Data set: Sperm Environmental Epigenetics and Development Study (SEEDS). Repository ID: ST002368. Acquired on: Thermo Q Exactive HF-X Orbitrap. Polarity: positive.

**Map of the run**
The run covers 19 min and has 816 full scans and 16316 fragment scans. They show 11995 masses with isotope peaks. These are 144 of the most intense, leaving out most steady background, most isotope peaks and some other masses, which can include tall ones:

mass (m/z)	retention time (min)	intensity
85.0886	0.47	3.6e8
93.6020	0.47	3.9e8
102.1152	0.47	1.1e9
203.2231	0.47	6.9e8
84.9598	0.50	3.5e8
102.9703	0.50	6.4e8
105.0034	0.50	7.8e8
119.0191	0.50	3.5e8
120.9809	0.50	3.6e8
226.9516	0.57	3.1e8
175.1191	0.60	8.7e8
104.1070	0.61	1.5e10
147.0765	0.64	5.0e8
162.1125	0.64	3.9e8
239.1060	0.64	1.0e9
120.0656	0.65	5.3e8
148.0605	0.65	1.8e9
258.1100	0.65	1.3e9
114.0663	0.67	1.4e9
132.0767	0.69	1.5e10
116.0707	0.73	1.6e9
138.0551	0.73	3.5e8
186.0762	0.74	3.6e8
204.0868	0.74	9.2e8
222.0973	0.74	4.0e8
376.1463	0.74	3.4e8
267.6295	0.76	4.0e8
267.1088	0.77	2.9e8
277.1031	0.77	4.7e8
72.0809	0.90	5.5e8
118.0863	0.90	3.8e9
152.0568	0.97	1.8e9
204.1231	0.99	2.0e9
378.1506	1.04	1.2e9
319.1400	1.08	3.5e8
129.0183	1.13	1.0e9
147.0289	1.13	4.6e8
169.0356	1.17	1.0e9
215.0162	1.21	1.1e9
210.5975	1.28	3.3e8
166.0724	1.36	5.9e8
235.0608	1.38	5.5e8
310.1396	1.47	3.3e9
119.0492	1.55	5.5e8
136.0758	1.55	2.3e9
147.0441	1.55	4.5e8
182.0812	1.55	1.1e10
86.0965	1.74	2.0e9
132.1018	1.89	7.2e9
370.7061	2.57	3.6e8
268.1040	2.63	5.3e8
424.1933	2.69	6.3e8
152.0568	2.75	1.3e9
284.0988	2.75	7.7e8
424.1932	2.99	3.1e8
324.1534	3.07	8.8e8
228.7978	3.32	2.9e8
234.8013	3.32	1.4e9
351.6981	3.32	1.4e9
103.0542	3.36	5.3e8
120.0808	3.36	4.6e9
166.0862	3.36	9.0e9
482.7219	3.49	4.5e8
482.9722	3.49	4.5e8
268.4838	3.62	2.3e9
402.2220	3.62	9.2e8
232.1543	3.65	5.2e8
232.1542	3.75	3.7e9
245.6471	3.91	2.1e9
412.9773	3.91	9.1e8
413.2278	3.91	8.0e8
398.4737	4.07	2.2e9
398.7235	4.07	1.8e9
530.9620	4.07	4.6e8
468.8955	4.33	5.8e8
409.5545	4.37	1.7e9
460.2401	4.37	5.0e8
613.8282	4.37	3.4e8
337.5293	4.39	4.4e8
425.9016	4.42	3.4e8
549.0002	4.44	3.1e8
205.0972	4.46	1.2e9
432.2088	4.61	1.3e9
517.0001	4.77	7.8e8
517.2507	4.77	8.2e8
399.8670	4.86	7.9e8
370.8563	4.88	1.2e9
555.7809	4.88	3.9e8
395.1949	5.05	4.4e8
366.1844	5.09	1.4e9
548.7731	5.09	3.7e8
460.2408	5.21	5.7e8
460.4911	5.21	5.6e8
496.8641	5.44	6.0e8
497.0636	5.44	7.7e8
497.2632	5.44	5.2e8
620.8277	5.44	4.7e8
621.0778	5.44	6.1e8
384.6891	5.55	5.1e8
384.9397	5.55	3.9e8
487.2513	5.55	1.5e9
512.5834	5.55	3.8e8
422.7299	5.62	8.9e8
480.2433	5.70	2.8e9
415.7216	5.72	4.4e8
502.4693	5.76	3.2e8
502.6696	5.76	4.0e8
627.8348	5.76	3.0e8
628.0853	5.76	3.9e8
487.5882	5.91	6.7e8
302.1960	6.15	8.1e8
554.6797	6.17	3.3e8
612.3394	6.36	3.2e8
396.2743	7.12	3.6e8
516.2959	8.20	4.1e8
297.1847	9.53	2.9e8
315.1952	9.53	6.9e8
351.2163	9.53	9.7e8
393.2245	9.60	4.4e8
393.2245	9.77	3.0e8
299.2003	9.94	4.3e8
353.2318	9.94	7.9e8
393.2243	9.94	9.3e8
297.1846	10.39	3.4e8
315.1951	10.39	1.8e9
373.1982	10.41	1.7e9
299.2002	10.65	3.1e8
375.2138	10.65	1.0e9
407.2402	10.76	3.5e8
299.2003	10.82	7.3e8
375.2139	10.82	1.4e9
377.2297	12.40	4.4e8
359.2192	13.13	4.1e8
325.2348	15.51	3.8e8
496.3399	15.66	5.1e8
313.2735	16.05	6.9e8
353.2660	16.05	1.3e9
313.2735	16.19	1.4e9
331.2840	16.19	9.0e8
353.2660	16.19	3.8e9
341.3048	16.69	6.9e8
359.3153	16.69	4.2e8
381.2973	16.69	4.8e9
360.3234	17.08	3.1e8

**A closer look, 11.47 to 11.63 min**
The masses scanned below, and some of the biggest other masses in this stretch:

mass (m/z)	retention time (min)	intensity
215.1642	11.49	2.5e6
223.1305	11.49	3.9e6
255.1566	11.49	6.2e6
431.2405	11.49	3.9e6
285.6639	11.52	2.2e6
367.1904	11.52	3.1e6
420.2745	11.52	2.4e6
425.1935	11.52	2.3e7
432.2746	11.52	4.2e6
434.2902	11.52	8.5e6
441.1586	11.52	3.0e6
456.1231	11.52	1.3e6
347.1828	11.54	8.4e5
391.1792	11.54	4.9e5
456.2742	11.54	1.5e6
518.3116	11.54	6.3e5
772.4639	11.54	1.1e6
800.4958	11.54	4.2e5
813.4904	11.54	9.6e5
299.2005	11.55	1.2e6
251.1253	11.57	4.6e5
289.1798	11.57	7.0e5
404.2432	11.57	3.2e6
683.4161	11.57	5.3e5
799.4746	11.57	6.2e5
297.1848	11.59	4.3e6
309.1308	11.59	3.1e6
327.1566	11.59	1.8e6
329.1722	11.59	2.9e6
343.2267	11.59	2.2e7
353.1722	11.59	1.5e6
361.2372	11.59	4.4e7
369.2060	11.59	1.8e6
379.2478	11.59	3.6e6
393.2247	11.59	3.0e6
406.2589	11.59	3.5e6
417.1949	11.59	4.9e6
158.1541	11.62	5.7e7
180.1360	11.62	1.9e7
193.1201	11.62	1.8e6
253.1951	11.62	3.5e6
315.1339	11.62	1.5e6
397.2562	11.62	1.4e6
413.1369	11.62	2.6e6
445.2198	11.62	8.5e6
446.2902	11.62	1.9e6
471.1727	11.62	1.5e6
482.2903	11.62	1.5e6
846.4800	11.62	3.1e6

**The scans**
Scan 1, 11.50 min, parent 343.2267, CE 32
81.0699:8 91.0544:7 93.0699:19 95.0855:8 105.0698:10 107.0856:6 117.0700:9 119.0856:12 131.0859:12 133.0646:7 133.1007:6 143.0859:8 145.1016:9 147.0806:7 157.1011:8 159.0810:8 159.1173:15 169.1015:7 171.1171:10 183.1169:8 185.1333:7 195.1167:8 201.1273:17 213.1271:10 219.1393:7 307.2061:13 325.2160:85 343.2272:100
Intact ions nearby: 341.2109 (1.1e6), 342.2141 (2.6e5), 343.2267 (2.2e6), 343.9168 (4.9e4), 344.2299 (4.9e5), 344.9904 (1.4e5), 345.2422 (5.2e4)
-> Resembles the [M+H-H2O]+ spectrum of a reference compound (CC(CCC(=O)O)C1CCC2C3C(=O)CC4CC(=O)CCC4(C)C3CCC12C, m/z 371.2581); the precursor differs by -C2H4. That gives C22H31O3+. The link is tentative.
Peak formulas, by exact mass:
343.2272 precursor
325.2160 C22H29O2+ (H2O lost)
307.2061 C22H27O+ (2 H2O lost)
213.1271 C15H17O+
201.1273 C14H17O+
195.1167 C15H15+
185.1333 C14H17+
183.1169 C14H15+
171.1171 C13H15+
169.1015 C13H13+
159.1173 C12H15+
157.1011 C12H13+
147.0806 C10H11O+
145.1016 C11H13+
143.0859 C11H11+
133.1007 C10H13+
133.0646 C9H9O+
131.0859 C10H11+
119.0856 C9H11+
117.0700 C9H9+
107.0856 C8H11+
105.0698 C8H9+
93.0699 C7H9+
91.0544 C7H7+
81.0699 C6H9+

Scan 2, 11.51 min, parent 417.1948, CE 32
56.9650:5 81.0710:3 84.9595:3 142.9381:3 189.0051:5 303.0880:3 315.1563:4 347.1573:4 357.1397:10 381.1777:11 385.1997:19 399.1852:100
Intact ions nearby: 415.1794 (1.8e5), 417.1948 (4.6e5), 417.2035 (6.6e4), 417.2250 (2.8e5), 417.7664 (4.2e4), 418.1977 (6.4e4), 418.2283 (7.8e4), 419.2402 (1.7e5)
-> Precursor loses H2O to 399.1852. Candidate ion formulas, none certain: C29H25N2O+ 0.32.

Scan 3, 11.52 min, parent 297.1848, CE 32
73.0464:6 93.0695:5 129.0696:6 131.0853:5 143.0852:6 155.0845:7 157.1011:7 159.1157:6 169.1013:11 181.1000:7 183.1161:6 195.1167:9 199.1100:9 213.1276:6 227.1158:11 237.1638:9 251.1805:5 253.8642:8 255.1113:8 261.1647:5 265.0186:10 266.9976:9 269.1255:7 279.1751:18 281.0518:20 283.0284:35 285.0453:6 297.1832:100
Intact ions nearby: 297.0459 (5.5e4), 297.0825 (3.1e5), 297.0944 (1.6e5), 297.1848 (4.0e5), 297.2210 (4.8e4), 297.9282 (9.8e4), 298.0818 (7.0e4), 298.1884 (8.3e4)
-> Precursor loses H2O to 279.1751. Small ions: 169.1013 C13H13+, 157.1011 C12H13+, 143.0852 C11H11+, 131.0853 C10H11+, 129.0696 C10H9+, 93.0695 C7H9+. The spectrum may be mixed.

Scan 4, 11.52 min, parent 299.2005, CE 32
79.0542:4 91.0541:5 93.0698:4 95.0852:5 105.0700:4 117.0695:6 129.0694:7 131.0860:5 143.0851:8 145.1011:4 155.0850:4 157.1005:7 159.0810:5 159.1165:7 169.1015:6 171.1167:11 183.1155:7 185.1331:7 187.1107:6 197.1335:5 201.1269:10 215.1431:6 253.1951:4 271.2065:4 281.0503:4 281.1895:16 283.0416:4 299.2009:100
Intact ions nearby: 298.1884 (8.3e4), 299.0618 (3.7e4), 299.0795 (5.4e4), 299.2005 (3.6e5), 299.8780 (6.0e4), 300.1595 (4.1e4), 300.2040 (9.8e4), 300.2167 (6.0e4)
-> Composition C20H27O2+; not identified further.
Chance of each structure for C20H30O4 [M+H-2H2O]+:
Prostaglandin J2, CCCCCC(O)C=CC1C(=O)C=CC1CC=CCCCC(=O)O 0.12
something else 0.88
Peak formulas, by exact mass:
299.2009 precursor
281.1895 C20H25O+ (H2O lost)
271.2065 C19H27O+ (CO lost)
253.1951 C19H25+ (CH2O2 lost)
215.1431 C15H19O+ (C5H8O lost)
201.1269 C14H17O+ (C6H10O lost)
197.1335 C15H17+
185.1331 C14H17+
171.1167 C13H15+
169.1015 C13H13+
159.1165 C12H15+
159.0810 C11H11O+
157.1005 C12H13+
155.0850 C12H11+
145.1011 C11H13+
143.0851 C11H11+
131.0860 C10H11+
129.0694 C10H9+
117.0695 C9H9+
105.0700 C8H9+
95.0852 C7H11+
93.0698 C7H9+
91.0541 C7H7+
79.0542 C6H7+

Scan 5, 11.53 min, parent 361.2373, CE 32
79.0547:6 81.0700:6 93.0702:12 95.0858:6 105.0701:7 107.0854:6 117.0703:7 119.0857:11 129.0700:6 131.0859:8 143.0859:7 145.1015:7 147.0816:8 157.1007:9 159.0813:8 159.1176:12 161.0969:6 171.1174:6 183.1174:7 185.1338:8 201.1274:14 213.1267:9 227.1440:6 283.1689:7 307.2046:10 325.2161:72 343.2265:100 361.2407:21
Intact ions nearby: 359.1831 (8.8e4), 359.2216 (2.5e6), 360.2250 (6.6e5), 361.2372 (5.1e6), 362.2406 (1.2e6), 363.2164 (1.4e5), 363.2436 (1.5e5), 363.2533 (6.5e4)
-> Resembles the [M+H-H2O]+ spectrum of Prostaglandin A1 (CCCCCC(O)C=CC1C=CC(=O)C1CCCCCCC(=O)O, m/z 319.2268); the precursor differs by +C2H2O. That gives C22H33O4+. Treat the relationship as a lead only.
Peak formulas, by exact mass:
361.2407 precursor
343.2265 C22H31O3+ (H2O lost)
325.2161 C22H29O2+ (2 H2O lost)
227.1440 C16H19O+
213.1267 C15H17O+
201.1274 C14H17O+
171.1174 C13H15+
161.0969 C11H13O+
159.1176 C12H15+
159.0813 C11H11O+
157.1007 C12H13+
145.1015 C11H13+
143.0859 C11H11+
131.0859 C10H11+
129.0700 C10H9+
119.0857 C9H11+
117.0703 C9H9+
107.0854 C8H11+
105.0701 C8H9+
95.0858 C7H11+
93.0702 C7H9+
81.0700 C6H9+
79.0547 C6H7+

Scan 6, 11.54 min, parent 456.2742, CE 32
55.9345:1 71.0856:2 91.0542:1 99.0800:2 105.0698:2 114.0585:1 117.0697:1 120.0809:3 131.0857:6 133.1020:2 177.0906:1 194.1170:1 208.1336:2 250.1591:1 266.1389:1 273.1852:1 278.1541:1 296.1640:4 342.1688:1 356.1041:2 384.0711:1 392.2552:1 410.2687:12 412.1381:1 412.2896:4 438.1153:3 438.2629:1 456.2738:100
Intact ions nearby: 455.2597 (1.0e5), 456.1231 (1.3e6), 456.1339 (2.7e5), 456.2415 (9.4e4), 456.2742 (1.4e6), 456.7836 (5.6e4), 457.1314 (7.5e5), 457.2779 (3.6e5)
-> Ion C27H38NO5+, likely [M+H]+ of C27H37NO5; structure open. The spectrum may be mixed.
Peak formulas, by exact mass:
456.2738 precursor
438.2629 C27H36NO4+ (H2O lost)
410.2687 C26H36NO3+ (CH2O2 lost)
392.2552 C23H36O5+•
296.1640 C19H22NO2+
278.1541 C19H20NO+
273.1852 C18H25O2+
266.1389 C14H20NO4+
250.1591 C18H20N+
208.1336 C12H18NO2+
194.1170 C11H16NO2+
177.0906 C11H13O2+
133.1020 C10H13+
131.0857 C10H11+
120.0809 C8H10N+
117.0697 C9H9+
105.0698 C8H9+
99.0800 C6H11O+
91.0542 C7H7+
71.0856 C5H11+

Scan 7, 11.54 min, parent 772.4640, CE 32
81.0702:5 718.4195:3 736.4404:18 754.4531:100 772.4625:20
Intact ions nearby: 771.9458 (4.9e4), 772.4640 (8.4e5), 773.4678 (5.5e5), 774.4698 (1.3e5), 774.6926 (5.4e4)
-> Ion C43H66NO11+, likely [M+H]+ of C43H65NO11; structure open.
Chance of each structure for C43H65NO11 [M+H]+:
C=C1CCCC2=NCC(C)C(C)CC23CCC(C(O)CCC(=O)O)=CC3C2OC3(CC4CCCC5(CCC6(OC(C1)CC(O)C6O)O5)O4)CC(C)C(O)C2O3 (in silico) 0.12
something else 0.88
Peak formulas, by exact mass:
772.4625 precursor
754.4531 C43H64NO10+ (H2O lost)
736.4404 C43H62NO9+ (2 H2O lost)
81.0702 C6H9+

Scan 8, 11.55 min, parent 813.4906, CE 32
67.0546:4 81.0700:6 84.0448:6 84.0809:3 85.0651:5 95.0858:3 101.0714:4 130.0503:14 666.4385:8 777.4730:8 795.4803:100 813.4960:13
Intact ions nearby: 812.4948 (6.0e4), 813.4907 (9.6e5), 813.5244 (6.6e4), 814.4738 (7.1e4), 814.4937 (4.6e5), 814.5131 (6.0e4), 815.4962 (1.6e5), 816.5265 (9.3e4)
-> Tentative composition C45H69N2O11+. This ion alone may not settle the call.
Peak formulas, by exact mass:
813.4960 precursor
795.4803 C45H67N2O10+ (H2O lost)
666.4385 C40H60NO7+
130.0503 C5H8NO3+
101.0714 C4H9N2O+
85.0651 C5H9O+
84.0448 C4H6NO+
81.0700 C6H9+

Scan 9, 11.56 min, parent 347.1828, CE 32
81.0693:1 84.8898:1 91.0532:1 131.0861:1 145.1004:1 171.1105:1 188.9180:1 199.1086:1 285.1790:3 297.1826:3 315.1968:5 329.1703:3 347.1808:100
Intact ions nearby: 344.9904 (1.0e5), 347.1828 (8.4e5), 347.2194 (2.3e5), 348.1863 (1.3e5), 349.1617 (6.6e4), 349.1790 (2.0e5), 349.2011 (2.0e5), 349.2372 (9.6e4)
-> Small ions: 131.0861 C10H11+, 81.0693 C6H9+.

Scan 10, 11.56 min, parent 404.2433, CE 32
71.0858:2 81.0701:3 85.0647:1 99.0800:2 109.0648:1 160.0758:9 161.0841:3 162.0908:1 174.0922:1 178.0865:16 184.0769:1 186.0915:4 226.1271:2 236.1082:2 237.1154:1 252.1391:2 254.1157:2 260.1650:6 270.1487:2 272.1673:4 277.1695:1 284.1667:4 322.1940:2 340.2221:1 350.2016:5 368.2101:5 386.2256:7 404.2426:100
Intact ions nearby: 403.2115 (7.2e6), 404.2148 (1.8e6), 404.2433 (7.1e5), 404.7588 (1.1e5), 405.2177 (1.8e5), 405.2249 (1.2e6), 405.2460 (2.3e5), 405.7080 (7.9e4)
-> Tentative composition C23H34NO5+. The spectrum may be mixed.
Peak formulas, by exact mass:
404.2426 precursor
322.1940 C22H26O2+•
270.1487 C17H20NO2+
260.1650 C16H22NO2+
254.1157 C13H18O5+•
186.0915 C12H12NO+
178.0865 C10H12NO2+
174.0922 C11H12NO+
162.0908 C10H12NO+
161.0841 C10H11NO+•
160.0758 C10H10NO+
109.0648 C7H9O+
99.0800 C6H11O+
85.0647 C5H9O+
81.0701 C6H9+
71.0858 C5H11+

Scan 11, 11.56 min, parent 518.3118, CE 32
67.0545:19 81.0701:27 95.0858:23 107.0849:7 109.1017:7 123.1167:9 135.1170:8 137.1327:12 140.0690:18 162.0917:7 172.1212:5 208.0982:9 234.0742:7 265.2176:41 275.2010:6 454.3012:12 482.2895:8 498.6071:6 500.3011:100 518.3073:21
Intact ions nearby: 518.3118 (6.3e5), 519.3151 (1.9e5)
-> Tentative composition C29H44NO7+.
Peak formulas, by exact mass:
518.3073 precursor
500.3011 C29H42NO6+ (H2O lost)
482.2895 C29H40NO5+ (2 H2O lost)
275.2010 C18H27O2+
162.0917 C10H12NO+
137.1327 C10H17+
135.1170 C10H15+
123.1167 C9H15+
109.1017 C8H13+
107.0849 C8H11+
95.0858 C7H11+
81.0701 C6H9+
67.0545 C5H7+

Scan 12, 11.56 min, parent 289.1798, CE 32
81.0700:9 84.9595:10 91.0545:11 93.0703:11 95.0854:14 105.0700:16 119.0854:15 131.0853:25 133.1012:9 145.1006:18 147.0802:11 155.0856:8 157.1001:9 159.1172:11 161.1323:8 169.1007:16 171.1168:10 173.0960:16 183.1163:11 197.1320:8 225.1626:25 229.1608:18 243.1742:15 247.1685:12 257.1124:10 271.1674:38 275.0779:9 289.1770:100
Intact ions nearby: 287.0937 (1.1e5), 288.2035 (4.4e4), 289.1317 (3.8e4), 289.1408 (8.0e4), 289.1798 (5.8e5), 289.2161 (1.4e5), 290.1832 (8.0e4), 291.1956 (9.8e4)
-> Precursor loses C2H2O to 247.1685, CH2O2 to 243.1742. Small ions: 171.1168 C13H15+, 161.1323 C12H17+, 159.1172 C12H15+, 155.0856 C12H11+, 133.1012 C10H13+, 131.0853 C10H11+, 119.0854 C9H11+, 105.0700 C8H9+, 95.0854 C7H11+, 93.0703 C7H9+, 91.0545 C7H7+, 81.0700 C6H9+. Commonly read as 91.0545 (benzyl or tropylium), though other structures fit.

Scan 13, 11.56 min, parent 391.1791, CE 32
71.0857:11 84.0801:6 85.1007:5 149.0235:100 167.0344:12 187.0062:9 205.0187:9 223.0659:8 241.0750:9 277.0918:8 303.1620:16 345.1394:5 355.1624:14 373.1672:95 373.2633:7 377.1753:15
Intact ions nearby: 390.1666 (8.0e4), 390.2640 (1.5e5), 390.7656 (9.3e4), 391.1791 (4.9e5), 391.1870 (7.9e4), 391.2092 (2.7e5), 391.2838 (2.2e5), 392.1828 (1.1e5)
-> Small ions: 85.1007 C6H13+, 71.0857 C5H11+. The spectrum may be mixed.

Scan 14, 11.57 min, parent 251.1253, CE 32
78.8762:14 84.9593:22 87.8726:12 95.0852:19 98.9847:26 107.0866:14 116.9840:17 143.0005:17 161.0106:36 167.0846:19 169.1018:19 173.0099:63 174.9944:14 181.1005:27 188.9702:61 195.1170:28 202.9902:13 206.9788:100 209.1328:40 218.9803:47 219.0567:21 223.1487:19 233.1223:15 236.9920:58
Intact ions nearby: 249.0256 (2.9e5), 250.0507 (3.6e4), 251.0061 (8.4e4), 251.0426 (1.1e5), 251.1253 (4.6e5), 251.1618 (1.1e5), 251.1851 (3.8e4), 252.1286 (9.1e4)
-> Small ions: 95.0852 C7H11+.

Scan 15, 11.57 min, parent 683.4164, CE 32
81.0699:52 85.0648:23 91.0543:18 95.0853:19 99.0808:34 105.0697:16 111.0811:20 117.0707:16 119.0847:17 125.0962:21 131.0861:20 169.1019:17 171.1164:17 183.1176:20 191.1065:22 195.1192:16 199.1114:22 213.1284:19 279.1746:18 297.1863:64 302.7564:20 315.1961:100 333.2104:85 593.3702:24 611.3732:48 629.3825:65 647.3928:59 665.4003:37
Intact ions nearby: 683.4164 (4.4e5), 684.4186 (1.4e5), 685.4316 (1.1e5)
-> Small ions: 171.1164 C13H15+, 169.1019 C13H13+, 131.0861 C10H11+, 125.0962 C8H13O+, 111.0811 C7H11O+, 105.0697 C8H9+, 99.0808 C6H11O+, 95.0853 C7H11+, 91.0543 C7H7+, 85.0648 C5H9O+, 81.0699 C6H9+. Commonly read as 91.0543 (benzyl or tropylium), though other structures fit.

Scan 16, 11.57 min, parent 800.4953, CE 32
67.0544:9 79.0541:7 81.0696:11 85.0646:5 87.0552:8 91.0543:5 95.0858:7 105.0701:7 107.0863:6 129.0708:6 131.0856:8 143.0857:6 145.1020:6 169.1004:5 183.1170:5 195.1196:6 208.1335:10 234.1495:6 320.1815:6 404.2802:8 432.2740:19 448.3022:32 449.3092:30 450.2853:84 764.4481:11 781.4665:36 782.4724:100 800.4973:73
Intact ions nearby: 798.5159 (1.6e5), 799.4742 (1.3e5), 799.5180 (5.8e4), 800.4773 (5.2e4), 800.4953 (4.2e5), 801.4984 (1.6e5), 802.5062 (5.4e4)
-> Small ions: 143.0857 C11H11+, 131.0856 C10H11+, 105.0701 C8H9+, 95.0858 C7H11+, 87.0552 C3H7N2O+, 85.0646 C5H9O+, 81.0696 C6H9+, 79.0541 C6H7+, 67.0544 C5H7+.

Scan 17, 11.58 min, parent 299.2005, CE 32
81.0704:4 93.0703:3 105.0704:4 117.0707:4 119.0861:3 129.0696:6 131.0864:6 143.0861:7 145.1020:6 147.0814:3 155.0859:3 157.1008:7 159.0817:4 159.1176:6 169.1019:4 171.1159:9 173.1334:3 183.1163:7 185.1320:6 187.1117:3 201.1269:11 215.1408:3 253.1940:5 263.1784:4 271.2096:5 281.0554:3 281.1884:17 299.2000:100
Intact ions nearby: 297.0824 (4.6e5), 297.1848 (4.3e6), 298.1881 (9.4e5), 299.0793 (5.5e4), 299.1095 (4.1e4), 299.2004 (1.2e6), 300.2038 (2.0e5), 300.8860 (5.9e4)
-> Composition C20H27O2+; not identified further.
Chance of each structure for C20H30O4 [M+H-2H2O]+:
Prostaglandin J2, CCCCCC(O)C=CC1C(=O)C=CC1CC=CCCCC(=O)O 0.12
something else 0.88
Peak formulas, by exact mass:
299.2000 precursor
201.1269 C14H17O+ (C6H10O lost)
187.1117 C13H15O+
185.1320 C14H17+
183.1163 C14H15+
173.1334 C13H17+
169.1019 C13H13+
159.1176 C12H15+
157.1008 C12H13+
155.0859 C12H11+
147.0814 C10H11O+
145.1020 C11H13+
143.0861 C11H11+
131.0864 C10H11+
129.0696 C10H9+
119.0861 C9H11+
117.0707 C9H9+
105.0704 C8H9+
93.0703 C7H9+
81.0704 C6H9+

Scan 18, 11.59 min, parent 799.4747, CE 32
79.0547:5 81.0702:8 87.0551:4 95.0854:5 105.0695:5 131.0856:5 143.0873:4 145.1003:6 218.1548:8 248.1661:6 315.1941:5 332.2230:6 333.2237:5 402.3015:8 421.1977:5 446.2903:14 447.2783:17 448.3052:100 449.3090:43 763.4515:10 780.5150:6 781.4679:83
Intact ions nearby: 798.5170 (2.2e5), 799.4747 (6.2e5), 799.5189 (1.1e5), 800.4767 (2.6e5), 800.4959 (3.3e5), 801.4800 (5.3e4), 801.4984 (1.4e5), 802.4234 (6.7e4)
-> Small ions: 131.0856 C10H11+, 105.0695 C8H9+, 95.0854 C7H11+, 81.0702 C6H9+, 79.0547 C6H7+.

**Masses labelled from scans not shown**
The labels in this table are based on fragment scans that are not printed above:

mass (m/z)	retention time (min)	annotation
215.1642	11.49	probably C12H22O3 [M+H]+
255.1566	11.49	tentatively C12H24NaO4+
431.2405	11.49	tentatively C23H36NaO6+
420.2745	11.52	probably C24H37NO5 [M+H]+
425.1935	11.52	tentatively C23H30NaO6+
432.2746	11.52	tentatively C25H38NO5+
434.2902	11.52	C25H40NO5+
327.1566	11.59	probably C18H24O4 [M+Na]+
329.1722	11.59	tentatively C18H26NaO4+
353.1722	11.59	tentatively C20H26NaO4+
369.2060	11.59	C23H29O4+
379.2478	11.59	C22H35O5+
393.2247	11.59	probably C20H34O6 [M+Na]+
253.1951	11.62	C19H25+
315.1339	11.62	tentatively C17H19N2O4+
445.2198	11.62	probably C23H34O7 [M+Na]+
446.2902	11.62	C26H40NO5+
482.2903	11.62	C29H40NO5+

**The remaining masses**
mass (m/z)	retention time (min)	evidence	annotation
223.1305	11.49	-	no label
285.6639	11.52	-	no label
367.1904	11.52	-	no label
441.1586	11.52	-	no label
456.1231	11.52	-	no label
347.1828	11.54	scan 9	no label
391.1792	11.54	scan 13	no label
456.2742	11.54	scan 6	probably C27H37NO5 [M+H]+ (the spectrum may be mixed)
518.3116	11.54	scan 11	tentatively C29H44NO7+
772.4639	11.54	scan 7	probably C43H65NO11 [M+H]+
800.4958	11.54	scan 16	no label
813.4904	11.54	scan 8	tentatively C45H69N2O11+
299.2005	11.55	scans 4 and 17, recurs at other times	C20H27O2+ (perhaps background, or a peak's tail)
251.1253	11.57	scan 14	no label
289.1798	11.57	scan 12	no label
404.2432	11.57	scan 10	tentatively C23H34NO5+ (the spectrum may be mixed)
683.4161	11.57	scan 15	no label
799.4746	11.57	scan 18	no label
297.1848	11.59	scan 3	no label
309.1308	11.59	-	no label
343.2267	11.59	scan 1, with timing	probably [M+H-2H2O]+ of the molecule that gives 379.2478 (C22H34O5)
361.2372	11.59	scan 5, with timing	probably [M+H-H2O]+ of the molecule that gives 379.2478 (C22H34O5)
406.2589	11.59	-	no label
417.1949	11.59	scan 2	no label
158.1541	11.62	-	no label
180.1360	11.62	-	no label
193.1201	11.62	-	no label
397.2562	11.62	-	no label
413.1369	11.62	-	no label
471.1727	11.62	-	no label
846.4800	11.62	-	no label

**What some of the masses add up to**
- At 11.59 min, 3 masses probably come from one molecule, C22H34O5: 379.2478 [M+H]+, 361.2372 [M+H-H2O]+ and 343.2267 [M+H-2H2O]+.